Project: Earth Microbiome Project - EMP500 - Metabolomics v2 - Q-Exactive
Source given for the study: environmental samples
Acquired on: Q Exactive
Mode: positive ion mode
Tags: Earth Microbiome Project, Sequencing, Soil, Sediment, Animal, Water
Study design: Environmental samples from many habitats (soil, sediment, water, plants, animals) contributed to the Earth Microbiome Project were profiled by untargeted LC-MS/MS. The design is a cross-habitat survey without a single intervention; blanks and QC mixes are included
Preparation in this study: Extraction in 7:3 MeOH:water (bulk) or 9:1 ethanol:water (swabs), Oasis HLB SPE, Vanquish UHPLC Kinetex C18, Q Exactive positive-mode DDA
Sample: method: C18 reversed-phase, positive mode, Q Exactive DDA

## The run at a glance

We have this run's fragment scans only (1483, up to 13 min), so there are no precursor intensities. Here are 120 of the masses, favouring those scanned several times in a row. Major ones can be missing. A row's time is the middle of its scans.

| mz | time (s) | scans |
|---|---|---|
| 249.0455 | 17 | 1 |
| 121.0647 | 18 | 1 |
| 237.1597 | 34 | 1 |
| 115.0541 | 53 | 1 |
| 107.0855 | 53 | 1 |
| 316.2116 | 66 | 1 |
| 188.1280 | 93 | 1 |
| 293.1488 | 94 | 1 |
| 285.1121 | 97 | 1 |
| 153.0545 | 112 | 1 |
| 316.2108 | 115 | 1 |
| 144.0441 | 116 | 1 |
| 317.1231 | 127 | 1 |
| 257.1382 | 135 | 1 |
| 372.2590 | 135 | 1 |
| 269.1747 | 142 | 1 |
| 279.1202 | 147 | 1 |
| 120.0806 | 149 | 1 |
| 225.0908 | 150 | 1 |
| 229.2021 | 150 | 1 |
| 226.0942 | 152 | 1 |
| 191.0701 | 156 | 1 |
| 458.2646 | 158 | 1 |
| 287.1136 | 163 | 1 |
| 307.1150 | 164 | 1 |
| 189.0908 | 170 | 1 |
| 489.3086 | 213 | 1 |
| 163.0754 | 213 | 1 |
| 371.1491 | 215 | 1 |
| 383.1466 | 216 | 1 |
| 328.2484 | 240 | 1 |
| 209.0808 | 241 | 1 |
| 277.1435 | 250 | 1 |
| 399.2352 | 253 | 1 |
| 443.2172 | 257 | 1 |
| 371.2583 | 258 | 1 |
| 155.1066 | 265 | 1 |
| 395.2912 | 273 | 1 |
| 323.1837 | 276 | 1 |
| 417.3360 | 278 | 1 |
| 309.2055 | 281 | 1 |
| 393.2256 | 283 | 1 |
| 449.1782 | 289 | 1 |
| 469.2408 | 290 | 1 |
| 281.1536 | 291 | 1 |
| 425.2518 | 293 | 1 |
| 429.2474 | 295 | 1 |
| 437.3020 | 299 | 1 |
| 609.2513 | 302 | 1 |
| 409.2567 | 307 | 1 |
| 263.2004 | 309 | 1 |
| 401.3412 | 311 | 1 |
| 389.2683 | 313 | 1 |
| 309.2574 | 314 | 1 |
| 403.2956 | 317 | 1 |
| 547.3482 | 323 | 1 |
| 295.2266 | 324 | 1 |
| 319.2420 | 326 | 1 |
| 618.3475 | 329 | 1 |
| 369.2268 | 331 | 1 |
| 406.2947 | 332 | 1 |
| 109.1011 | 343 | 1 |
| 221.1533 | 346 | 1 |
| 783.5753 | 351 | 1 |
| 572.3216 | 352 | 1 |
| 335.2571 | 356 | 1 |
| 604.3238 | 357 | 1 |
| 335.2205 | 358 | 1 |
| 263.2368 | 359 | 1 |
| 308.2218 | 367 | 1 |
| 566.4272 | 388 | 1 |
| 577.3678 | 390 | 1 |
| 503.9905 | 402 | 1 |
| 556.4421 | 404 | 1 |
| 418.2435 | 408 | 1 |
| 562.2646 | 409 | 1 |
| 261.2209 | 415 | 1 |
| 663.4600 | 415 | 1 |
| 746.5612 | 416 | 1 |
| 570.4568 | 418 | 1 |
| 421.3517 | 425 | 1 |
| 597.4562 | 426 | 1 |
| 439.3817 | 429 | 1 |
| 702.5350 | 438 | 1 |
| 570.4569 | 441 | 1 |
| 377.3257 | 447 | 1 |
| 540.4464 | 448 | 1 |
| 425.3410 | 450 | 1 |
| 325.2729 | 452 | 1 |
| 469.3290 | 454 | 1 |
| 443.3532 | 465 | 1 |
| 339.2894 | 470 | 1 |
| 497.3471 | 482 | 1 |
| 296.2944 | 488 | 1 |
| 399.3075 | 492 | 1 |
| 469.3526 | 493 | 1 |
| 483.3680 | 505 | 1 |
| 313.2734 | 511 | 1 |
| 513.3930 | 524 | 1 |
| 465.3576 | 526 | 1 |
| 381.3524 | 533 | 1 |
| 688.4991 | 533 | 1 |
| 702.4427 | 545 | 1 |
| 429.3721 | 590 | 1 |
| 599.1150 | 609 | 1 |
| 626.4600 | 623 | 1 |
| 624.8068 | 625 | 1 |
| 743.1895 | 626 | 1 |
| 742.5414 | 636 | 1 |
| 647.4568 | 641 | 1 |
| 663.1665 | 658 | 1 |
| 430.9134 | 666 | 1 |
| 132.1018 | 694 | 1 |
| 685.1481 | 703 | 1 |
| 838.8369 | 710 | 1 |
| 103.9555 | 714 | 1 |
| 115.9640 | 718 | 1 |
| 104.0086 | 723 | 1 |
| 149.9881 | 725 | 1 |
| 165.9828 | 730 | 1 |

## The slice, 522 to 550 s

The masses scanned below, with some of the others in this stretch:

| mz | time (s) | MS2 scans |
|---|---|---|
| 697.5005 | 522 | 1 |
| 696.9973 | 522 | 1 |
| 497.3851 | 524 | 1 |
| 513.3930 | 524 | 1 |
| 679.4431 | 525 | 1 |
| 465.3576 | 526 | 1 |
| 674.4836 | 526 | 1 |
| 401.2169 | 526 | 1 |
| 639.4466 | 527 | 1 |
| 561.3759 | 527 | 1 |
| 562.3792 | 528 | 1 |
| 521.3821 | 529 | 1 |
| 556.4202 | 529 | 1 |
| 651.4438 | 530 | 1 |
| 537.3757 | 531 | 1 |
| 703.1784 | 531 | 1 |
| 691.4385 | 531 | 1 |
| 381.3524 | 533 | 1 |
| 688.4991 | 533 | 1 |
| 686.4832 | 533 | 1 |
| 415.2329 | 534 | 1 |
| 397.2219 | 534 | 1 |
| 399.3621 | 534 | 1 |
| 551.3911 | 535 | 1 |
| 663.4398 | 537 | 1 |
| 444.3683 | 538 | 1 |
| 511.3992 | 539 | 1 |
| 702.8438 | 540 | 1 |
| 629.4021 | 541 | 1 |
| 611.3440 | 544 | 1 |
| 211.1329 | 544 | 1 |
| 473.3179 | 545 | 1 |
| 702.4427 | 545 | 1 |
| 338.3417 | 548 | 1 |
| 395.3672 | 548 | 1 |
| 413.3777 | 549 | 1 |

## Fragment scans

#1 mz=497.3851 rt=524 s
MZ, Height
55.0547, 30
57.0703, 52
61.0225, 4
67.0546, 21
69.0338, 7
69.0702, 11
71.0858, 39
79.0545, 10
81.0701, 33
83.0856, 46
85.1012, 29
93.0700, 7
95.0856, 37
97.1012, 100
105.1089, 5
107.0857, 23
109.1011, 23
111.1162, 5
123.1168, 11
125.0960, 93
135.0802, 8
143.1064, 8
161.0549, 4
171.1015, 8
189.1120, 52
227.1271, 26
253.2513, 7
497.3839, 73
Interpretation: Formula candidates: C29H53O6+ 0.45. Small ions: 171.1015 C9H15O3+, 143.1064 C8H15O2+, 135.0802 C9H11O+, 125.0960 C8H13O+, 123.1168 C9H15+, 109.1011 C8H13+, 107.0857 C8H11+, 97.1012 C7H13+, 95.0856 C7H11+, 93.0700 C7H9+, 85.1012 C6H13+, 83.0856 C6H11+, 81.0701 C6H9+, 79.0545 C6H7+, 71.0858 C5H11+, 69.0702 C5H9+, 69.0338 C4H5O+, 67.0546 C5H7+, 57.0703 C4H9+, 55.0547 C4H7+.

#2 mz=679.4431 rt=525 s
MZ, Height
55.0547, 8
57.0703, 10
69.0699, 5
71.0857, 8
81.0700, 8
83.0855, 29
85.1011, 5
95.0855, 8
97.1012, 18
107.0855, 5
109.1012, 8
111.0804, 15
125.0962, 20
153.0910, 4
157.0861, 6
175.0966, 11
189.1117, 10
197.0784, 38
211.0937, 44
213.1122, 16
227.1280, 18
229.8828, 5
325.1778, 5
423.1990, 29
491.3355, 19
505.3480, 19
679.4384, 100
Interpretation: Small ions: 157.0861 C8H13O3+, 153.0910 C9H13O2+, 125.0962 C8H13O+, 111.0804 C7H11O+, 109.1012 C8H13+, 107.0855 C8H11+, 97.1012 C7H13+, 95.0855 C7H11+, 85.1011 C6H13+, 83.0855 C6H11+, 81.0700 C6H9+, 71.0857 C5H11+, 69.0699 C5H9+, 57.0703 C4H9+, 55.0547 C4H7+.

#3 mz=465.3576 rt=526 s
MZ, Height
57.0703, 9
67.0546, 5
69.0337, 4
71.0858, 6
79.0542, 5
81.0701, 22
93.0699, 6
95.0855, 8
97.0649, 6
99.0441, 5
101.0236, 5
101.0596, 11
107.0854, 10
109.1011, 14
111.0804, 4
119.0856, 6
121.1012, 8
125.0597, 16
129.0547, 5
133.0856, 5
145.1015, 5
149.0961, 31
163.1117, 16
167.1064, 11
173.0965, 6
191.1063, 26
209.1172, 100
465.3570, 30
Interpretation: Likely formula C28H48O5 ([M+H]+, ion C28H49O5+). A better scan would help confirm this. Confidence 0.75.
Peak assignments:
- 465.3570 precursor
- 209.1172 C12H17O3+
- 191.1063 C12H15O2+
- 173.0965 C12H13O+
- 167.1064 C10H15O2+
- 163.1117 C11H15O+
- 149.0961 C10H13O+
- 145.1015 C11H13+
- 129.0547 C6H9O3+
- 125.0597 C7H9O2+
- 121.1012 C9H13+
- 119.0856 C9H11+
- 111.0804 C7H11O+
- 109.1011 C8H13+
- 107.0854 C8H11+
- 101.0596 C5H9O2+
- 101.0236 C4H5O3+
- 99.0441 C5H7O2+
- 97.0649 C6H9O+
- 95.0855 C7H11+
- 93.0699 C7H9+
- 81.0701 C6H9+
- 79.0542 C6H7+
- 71.0858 C5H11+
- 69.0337 C4H5O+
- 67.0546 C5H7+
- 57.0703 C4H9+

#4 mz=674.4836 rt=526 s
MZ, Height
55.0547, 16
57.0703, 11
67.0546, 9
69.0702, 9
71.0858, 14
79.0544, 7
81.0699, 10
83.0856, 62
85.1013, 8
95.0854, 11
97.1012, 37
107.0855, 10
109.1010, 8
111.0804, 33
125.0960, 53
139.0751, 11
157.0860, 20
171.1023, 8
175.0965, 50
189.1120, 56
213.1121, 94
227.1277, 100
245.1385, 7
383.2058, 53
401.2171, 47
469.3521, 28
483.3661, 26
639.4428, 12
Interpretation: Ion formula probably C36H68NO10+.
Peak assignments:
- 483.3661 C28H51O6+
- 469.3521 C27H49O6+
- 401.2171 C20H33O8+
- 245.1385 C12H21O5+
- 227.1277 C12H19O4+
- 213.1121 C11H17O4+
- 189.1120 C9H17O4+
- 175.0965 C8H15O4+
- 171.1023 C9H15O3+
- 157.0860 C8H13O3+
- 139.0751 C8H11O2+
- 125.0960 C8H13O+
- 111.0804 C7H11O+
- 109.1010 C8H13+
- 107.0855 C8H11+
- 97.1012 C7H13+
- 95.0854 C7H11+
- 85.1013 C6H13+
- 83.0856 C6H11+
- 81.0699 C6H9+
- 79.0544 C6H7+
- 71.0858 C5H11+
- 69.0702 C5H9+
- 67.0546 C5H7+
- 57.0703 C4H9+
- 55.0547 C4H7+

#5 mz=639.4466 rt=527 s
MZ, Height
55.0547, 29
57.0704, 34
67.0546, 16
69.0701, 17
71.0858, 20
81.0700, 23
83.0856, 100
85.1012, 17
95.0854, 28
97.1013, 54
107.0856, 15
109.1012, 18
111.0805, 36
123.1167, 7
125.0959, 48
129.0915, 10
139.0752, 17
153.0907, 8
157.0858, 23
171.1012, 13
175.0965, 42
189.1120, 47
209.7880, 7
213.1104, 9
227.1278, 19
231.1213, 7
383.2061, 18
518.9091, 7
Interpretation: Ion formula probably C36H63O9+.
Peak assignments:
- 383.2061 C20H31O7+
- 227.1278 C12H19O4+
- 189.1120 C9H17O4+
- 175.0965 C8H15O4+
- 171.1012 C9H15O3+
- 157.0858 C8H13O3+
- 153.0907 C9H13O2+
- 139.0752 C8H11O2+
- 129.0915 C7H13O2+
- 125.0959 C8H13O+
- 123.1167 C9H15+
- 111.0805 C7H11O+
- 109.1012 C8H13+
- 107.0856 C8H11+
- 97.1013 C7H13+
- 95.0854 C7H11+
- 85.1012 C6H13+
- 83.0856 C6H11+
- 81.0700 C6H9+
- 71.0858 C5H11+
- 69.0701 C5H9+
- 67.0546 C5H7+
- 57.0704 C4H9+
- 55.0547 C4H7+

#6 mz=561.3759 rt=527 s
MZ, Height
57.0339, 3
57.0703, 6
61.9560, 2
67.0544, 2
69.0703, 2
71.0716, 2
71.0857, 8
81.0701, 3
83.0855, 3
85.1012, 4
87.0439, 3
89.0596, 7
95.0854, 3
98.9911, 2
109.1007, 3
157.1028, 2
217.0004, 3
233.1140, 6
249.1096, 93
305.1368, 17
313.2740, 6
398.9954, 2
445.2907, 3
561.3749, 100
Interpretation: Ion formula probably C31H54NaO7+. Confidence 0.69.
Peak assignments:
- 561.3749 precursor
- 313.2740 C19H37O3+
- 305.1368 C15H22NaO5+
- 249.1096 C12H18NaO4+
- 233.1140 C12H18NaO3+
- 85.1012 C6H13+
- 71.0857 C5H11+
- 57.0703 C4H9+

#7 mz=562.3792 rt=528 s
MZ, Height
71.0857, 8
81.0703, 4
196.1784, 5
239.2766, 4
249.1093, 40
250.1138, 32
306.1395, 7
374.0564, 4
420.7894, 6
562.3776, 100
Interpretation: Small ions: 81.0703 C6H9+, 71.0857 C5H11+.

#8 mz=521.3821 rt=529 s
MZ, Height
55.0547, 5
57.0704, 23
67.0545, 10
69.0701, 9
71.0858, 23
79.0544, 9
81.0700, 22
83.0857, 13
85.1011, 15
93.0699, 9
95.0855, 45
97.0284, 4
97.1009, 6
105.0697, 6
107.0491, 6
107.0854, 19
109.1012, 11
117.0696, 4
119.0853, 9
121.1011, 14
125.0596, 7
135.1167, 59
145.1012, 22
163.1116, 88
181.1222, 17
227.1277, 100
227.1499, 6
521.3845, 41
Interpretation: Ion formula probably C31H53O6+. Confidence 0.81.
Peak assignments:
- 521.3845 precursor
- 227.1277 C12H19O4+
- 181.1222 C11H17O2+
- 163.1116 C11H15O+
- 145.1012 C11H13+
- 135.1167 C10H15+
- 125.0596 C7H9O2+
- 121.1011 C9H13+
- 119.0853 C9H11+
- 117.0696 C9H9+
- 109.1012 C8H13+
- 107.0854 C8H11+
- 107.0491 C7H7O+
- 105.0697 C8H9+
- 97.1009 C7H13+
- 95.0855 C7H11+
- 93.0699 C7H9+
- 85.1011 C6H13+
- 83.0857 C6H11+
- 81.0700 C6H9+
- 79.0544 C6H7+
- 71.0858 C5H11+
- 69.0701 C5H9+
- 67.0545 C5H7+
- 57.0704 C4H9+
- 55.0547 C4H7+

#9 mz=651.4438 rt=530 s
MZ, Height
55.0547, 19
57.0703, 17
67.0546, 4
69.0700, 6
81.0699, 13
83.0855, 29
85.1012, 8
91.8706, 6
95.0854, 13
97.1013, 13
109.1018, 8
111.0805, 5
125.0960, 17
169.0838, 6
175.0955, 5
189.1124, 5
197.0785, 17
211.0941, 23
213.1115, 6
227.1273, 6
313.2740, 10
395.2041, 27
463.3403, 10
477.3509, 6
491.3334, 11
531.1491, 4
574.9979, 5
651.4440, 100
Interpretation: Ion formula probably C35H64NaO9+.
Peak assignments:
- 651.4440 precursor
- 491.3334 C27H48NaO6+
- 395.2041 C19H32NaO7+
- 313.2740 C19H37O3+
- 227.1273 C12H19O4+
- 213.1115 C11H17O4+
- 211.0941 C9H16NaO4+
- 197.0785 C8H14NaO4+
- 189.1124 C9H17O4+
- 175.0955 C8H15O4+
- 169.0838 C7H14NaO3+
- 125.0960 C8H13O+
- 111.0805 C7H11O+
- 109.1018 C8H13+
- 97.1013 C7H13+
- 95.0854 C7H11+
- 85.1012 C6H13+
- 83.0855 C6H11+
- 81.0699 C6H9+
- 69.0700 C5H9+
- 67.0546 C5H7+
- 57.0703 C4H9+
- 55.0547 C4H7+

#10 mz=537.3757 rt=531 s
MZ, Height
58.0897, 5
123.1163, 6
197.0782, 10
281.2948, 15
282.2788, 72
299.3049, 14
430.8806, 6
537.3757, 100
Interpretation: Small ions: 123.1163 C9H15+.

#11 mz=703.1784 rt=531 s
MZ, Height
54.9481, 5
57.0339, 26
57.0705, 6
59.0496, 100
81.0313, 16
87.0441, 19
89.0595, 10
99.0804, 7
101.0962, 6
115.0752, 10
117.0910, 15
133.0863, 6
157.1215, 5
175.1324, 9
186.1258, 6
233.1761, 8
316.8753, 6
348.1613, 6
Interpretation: Small ions: 133.0863 C6H13O3+, 117.0910 C6H13O2+, 115.0752 C6H11O2+, 101.0962 C6H13O+, 99.0804 C6H11O+, 89.0595 C4H9O2+, 87.0441 C4H7O2+, 59.0496 C3H7O+, 57.0339 C3H5O+.

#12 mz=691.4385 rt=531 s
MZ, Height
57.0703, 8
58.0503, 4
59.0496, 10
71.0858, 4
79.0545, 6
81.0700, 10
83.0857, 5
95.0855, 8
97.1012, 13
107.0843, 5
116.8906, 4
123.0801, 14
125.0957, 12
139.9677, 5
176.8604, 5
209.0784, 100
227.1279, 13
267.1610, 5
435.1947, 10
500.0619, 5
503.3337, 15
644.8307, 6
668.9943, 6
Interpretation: Likely formula C37H64O10 ([M+Na]+, ion C37H64NaO10+). This ion alone may not settle the call. Confidence 0.79.
Peak assignments:
- 503.3337 C28H48NaO6+
- 227.1279 C12H19O4+
- 209.0784 C9H14NaO4+
- 125.0957 C8H13O+
- 123.0801 C8H11O+
- 97.1012 C7H13+
- 95.0855 C7H11+
- 83.0857 C6H11+
- 81.0700 C6H9+
- 79.0545 C6H7+
- 71.0858 C5H11+
- 59.0496 C3H7O+
- 57.0703 C4H9+

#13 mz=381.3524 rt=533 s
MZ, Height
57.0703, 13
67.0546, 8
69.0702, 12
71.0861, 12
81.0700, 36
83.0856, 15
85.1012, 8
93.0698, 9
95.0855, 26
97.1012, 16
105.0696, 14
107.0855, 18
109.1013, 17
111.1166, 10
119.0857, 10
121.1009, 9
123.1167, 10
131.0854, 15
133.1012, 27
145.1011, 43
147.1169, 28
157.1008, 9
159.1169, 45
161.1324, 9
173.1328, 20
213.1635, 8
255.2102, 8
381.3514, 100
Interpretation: Likely formula C28H48O2 ([M+H-2H2O]+, ion C28H45+). Confidence 0.83.
Peak assignments:
- 381.3514 precursor
- 255.2102 C19H27+
- 213.1635 C16H21+
- 173.1328 C13H17+
- 161.1324 C12H17+
- 159.1169 C12H15+
- 157.1008 C12H13+
- 147.1169 C11H15+
- 145.1011 C11H13+
- 133.1012 C10H13+
- 131.0854 C10H11+
- 123.1167 C9H15+
- 121.1009 C9H13+
- 119.0857 C9H11+
- 111.1166 C8H15+
- 109.1013 C8H13+
- 107.0855 C8H11+
- 105.0696 C8H9+
- 97.1012 C7H13+
- 95.0855 C7H11+
- 93.0698 C7H9+
- 85.1012 C6H13+
- 83.0856 C6H11+
- 81.0700 C6H9+
- 71.0861 C5H11+
- 69.0702 C5H9+
- 67.0546 C5H7+
- 57.0703 C4H9+

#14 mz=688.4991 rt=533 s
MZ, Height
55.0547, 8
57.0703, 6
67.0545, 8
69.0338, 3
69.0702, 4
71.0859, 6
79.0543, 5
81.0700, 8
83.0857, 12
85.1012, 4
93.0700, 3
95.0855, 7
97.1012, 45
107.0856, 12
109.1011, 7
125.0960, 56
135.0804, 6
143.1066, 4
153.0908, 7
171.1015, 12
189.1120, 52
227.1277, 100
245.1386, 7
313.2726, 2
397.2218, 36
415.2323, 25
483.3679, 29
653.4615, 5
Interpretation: Ion formula probably C37H70NO10+.
Peak assignments:
- 653.4615 C37H65O9+ (H2O + NH3 lost)
- 483.3679 C28H51O6+
- 415.2323 C21H35O8+
- 245.1386 C12H21O5+
- 227.1277 C12H19O4+
- 189.1120 C9H17O4+
- 171.1015 C9H15O3+
- 153.0908 C9H13O2+
- 143.1066 C8H15O2+
- 135.0804 C9H11O+
- 125.0960 C8H13O+
- 109.1011 C8H13+
- 107.0856 C8H11+
- 97.1012 C7H13+
- 95.0855 C7H11+
- 85.1012 C6H13+
- 83.0857 C6H11+
- 81.0700 C6H9+
- 79.0543 C6H7+
- 71.0859 C5H11+
- 67.0545 C5H7+
- 57.0703 C4H9+
- 55.0547 C4H7+

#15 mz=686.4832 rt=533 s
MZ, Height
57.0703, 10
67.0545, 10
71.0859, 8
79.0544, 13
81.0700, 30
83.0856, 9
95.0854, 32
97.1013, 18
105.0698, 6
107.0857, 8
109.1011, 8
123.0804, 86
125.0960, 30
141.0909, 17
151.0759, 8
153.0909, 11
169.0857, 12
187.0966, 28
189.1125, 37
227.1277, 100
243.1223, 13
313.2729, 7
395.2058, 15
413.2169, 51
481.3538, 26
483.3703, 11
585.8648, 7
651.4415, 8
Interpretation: Elutes with scan 12, and the two masses fit one molecule, C37H64O10, as [M+Na]+ there and [M+NH4]+ here. So this ion is probably C37H68NO10+.
Peak assignments:
- 413.2169 C21H33O8+
- 313.2729 C19H37O3+
- 243.1223 C12H19O5+
- 227.1277 C12H19O4+
- 189.1125 C9H17O4+
- 187.0966 C9H15O4+
- 169.0857 C9H13O3+
- 153.0909 C9H13O2+
- 151.0759 C9H11O2+
- 141.0909 C8H13O2+
- 125.0960 C8H13O+
- 123.0804 C8H11O+
- 109.1011 C8H13+
- 107.0857 C8H11+
- 105.0698 C8H9+
- 97.1013 C7H13+
- 95.0854 C7H11+
- 83.0856 C6H11+
- 81.0700 C6H9+
- 79.0544 C6H7+
- 71.0859 C5H11+
- 67.0545 C5H7+
- 57.0703 C4H9+

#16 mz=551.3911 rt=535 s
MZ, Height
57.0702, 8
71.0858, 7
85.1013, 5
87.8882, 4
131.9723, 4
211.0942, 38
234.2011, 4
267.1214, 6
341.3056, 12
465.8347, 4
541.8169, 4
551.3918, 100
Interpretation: Ion formula probably C30H56NaO7+.
Peak assignments:
- 551.3918 precursor
- 341.3056 C21H41O3+
- 211.0942 C9H16NaO4+
- 85.1013 C6H13+
- 71.0858 C5H11+
- 57.0702 C4H9+

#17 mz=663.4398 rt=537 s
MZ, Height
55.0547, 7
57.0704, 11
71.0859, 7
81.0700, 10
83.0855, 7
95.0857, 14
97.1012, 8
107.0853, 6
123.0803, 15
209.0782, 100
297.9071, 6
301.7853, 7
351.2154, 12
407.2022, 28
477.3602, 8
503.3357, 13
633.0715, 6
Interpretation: Small ions: 123.0803 C8H11O+, 107.0853 C8H11+, 97.1012 C7H13+, 95.0857 C7H11+, 83.0855 C6H11+, 81.0700 C6H9+, 71.0859 C5H11+, 57.0704 C4H9+, 55.0547 C4H7+.

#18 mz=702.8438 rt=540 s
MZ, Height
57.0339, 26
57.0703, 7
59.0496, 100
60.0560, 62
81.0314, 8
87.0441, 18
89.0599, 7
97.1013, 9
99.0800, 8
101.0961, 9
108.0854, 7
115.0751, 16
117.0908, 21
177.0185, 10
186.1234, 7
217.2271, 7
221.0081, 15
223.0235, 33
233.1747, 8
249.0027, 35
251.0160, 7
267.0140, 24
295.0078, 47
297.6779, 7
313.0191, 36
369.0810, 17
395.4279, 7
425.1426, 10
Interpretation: Small ions: 117.0908 C6H13O2+, 115.0751 C6H11O2+, 101.0961 C6H13O+, 99.0800 C6H11O+, 97.1013 C7H13+, 89.0599 C4H9O2+, 87.0441 C4H7O2+, 59.0496 C3H7O+, 57.0703 C4H9+, 57.0339 C3H5O+.

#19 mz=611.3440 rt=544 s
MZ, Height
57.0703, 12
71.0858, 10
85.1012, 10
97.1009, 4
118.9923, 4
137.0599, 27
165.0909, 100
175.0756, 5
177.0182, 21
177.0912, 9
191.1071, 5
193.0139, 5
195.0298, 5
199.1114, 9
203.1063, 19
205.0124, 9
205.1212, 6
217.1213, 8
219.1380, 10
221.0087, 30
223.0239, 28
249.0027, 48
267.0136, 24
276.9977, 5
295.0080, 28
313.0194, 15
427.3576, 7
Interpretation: Formula candidates: C32H51O11+ 0.21. Small ions: 137.0599 C8H9O2+, 85.1012 C6H13+, 71.0858 C5H11+, 57.0703 C4H9+.

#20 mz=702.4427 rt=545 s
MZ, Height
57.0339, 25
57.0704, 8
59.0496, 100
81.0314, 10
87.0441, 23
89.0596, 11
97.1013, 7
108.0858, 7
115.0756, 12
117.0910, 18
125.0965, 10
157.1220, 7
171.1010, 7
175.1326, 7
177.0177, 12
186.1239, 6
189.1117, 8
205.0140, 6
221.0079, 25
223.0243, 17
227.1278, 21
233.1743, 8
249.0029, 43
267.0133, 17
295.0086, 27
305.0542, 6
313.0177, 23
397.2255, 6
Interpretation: Ion formula probably C36H64NO12+. This ion alone may not settle the call. Confidence 0.57.
Peak assignments:
- 295.0086 C12H7O9+
- 267.0133 C11H7O8+
- 233.1743 C12H25O4+
- 227.1278 C12H19O4+
- 223.0243 C10H7O6+
- 189.1117 C9H17O4+
- 177.0177 C9H5O4+
- 175.1326 C9H19O3+
- 171.1010 C9H15O3+
- 157.1220 C9H17O2+
- 125.0965 C8H13O+
- 117.0910 C6H13O2+
- 115.0756 C6H11O2+
- 97.1013 C7H13+
- 89.0596 C4H9O2+
- 87.0441 C4H7O2+
- 59.0496 C3H7O+
- 57.0704 C4H9+
- 57.0339 C3H5O+

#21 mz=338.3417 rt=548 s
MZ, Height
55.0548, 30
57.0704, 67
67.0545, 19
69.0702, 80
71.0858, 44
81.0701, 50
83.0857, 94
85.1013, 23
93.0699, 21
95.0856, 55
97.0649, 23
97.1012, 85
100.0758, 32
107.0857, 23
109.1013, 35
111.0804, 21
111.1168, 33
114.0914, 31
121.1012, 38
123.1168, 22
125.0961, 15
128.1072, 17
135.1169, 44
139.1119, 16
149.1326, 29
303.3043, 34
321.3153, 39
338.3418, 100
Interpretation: Likely formula C22H43NO ([M+H]+, ion C22H44NO+). Confidence 0.95.
Peak assignments:
- 338.3418 precursor
- 321.3153 C22H41O+ (NH3 lost)
- 303.3043 C22H39+ (H2O + NH3 lost)
- 149.1326 C11H17+
- 139.1119 C9H15O+
- 135.1169 C10H15+
- 128.1072 C7H14NO+
- 125.0961 C8H13O+
- 123.1168 C9H15+
- 121.1012 C9H13+
- 114.0914 C6H12NO+
- 111.1168 C8H15+
- 111.0804 C7H11O+
- 109.1013 C8H13+
- 107.0857 C8H11+
- 100.0758 C5H10NO+
- 97.1012 C7H13+
- 97.0649 C6H9O+
- 95.0856 C7H11+
- 93.0699 C7H9+
- 85.1013 C6H13+
- 83.0857 C6H11+
- 81.0701 C6H9+
- 71.0858 C5H11+
- 69.0702 C5H9+
- 67.0545 C5H7+
- 57.0704 C4H9+
- 55.0548 C4H7+

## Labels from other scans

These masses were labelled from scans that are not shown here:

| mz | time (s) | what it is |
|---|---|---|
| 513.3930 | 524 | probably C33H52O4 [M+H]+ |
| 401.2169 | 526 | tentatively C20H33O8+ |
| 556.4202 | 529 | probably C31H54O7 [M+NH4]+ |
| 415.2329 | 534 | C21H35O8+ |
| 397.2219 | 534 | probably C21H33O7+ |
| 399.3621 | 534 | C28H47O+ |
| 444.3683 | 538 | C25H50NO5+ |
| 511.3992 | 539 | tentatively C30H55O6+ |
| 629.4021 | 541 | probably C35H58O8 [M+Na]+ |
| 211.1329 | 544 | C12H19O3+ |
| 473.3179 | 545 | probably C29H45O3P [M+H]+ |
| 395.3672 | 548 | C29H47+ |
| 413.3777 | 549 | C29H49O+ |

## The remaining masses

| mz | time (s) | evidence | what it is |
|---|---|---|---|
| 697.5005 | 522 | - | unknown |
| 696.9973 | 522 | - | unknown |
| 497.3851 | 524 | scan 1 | unknown |
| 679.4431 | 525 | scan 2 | unknown |
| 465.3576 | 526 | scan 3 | probably C28H48O5 [M+H]+ |
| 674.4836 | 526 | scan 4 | tentatively C36H68NO10+ |
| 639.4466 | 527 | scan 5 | tentatively C36H63O9+ |
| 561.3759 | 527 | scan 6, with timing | probably [M+Na]+ of the molecule that gives 556.4202 (C31H54O7) |
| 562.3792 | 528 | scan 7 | unknown |
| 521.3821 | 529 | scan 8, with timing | probably [M+H-H2O]+ of the molecule that gives 556.4202 (C31H54O7) |
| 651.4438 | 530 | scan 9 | tentatively C35H64NaO9+ |
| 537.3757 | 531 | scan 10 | unknown |
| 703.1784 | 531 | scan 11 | unknown |
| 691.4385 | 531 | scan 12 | probably C37H64O10 [M+Na]+ |
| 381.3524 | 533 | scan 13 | probably C28H48O2 [M+H-2H2O]+ |
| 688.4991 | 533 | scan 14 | tentatively C37H70NO10+ |
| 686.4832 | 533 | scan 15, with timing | probably [M+NH4]+ of the molecule that gives 691.4385 (C37H64O10) |
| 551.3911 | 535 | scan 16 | tentatively C30H56NaO7+ |
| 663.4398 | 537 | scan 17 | unknown |
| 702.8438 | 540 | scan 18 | unknown |
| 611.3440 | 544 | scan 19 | unknown |
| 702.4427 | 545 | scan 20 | tentatively C36H64NO12+ |
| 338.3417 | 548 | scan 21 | probably C22H43NO [M+H]+ |

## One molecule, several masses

- At 529 s, 3 masses probably come from one molecule, C31H54O7: 556.4202 [M+NH4]+, 561.3759 [M+Na]+ and 521.3821 [M+H-H2O]+.
- At 531 s, 2 masses probably come from one molecule, C37H64O10: 691.4385 [M+Na]+ and 686.4832 [M+NH4]+.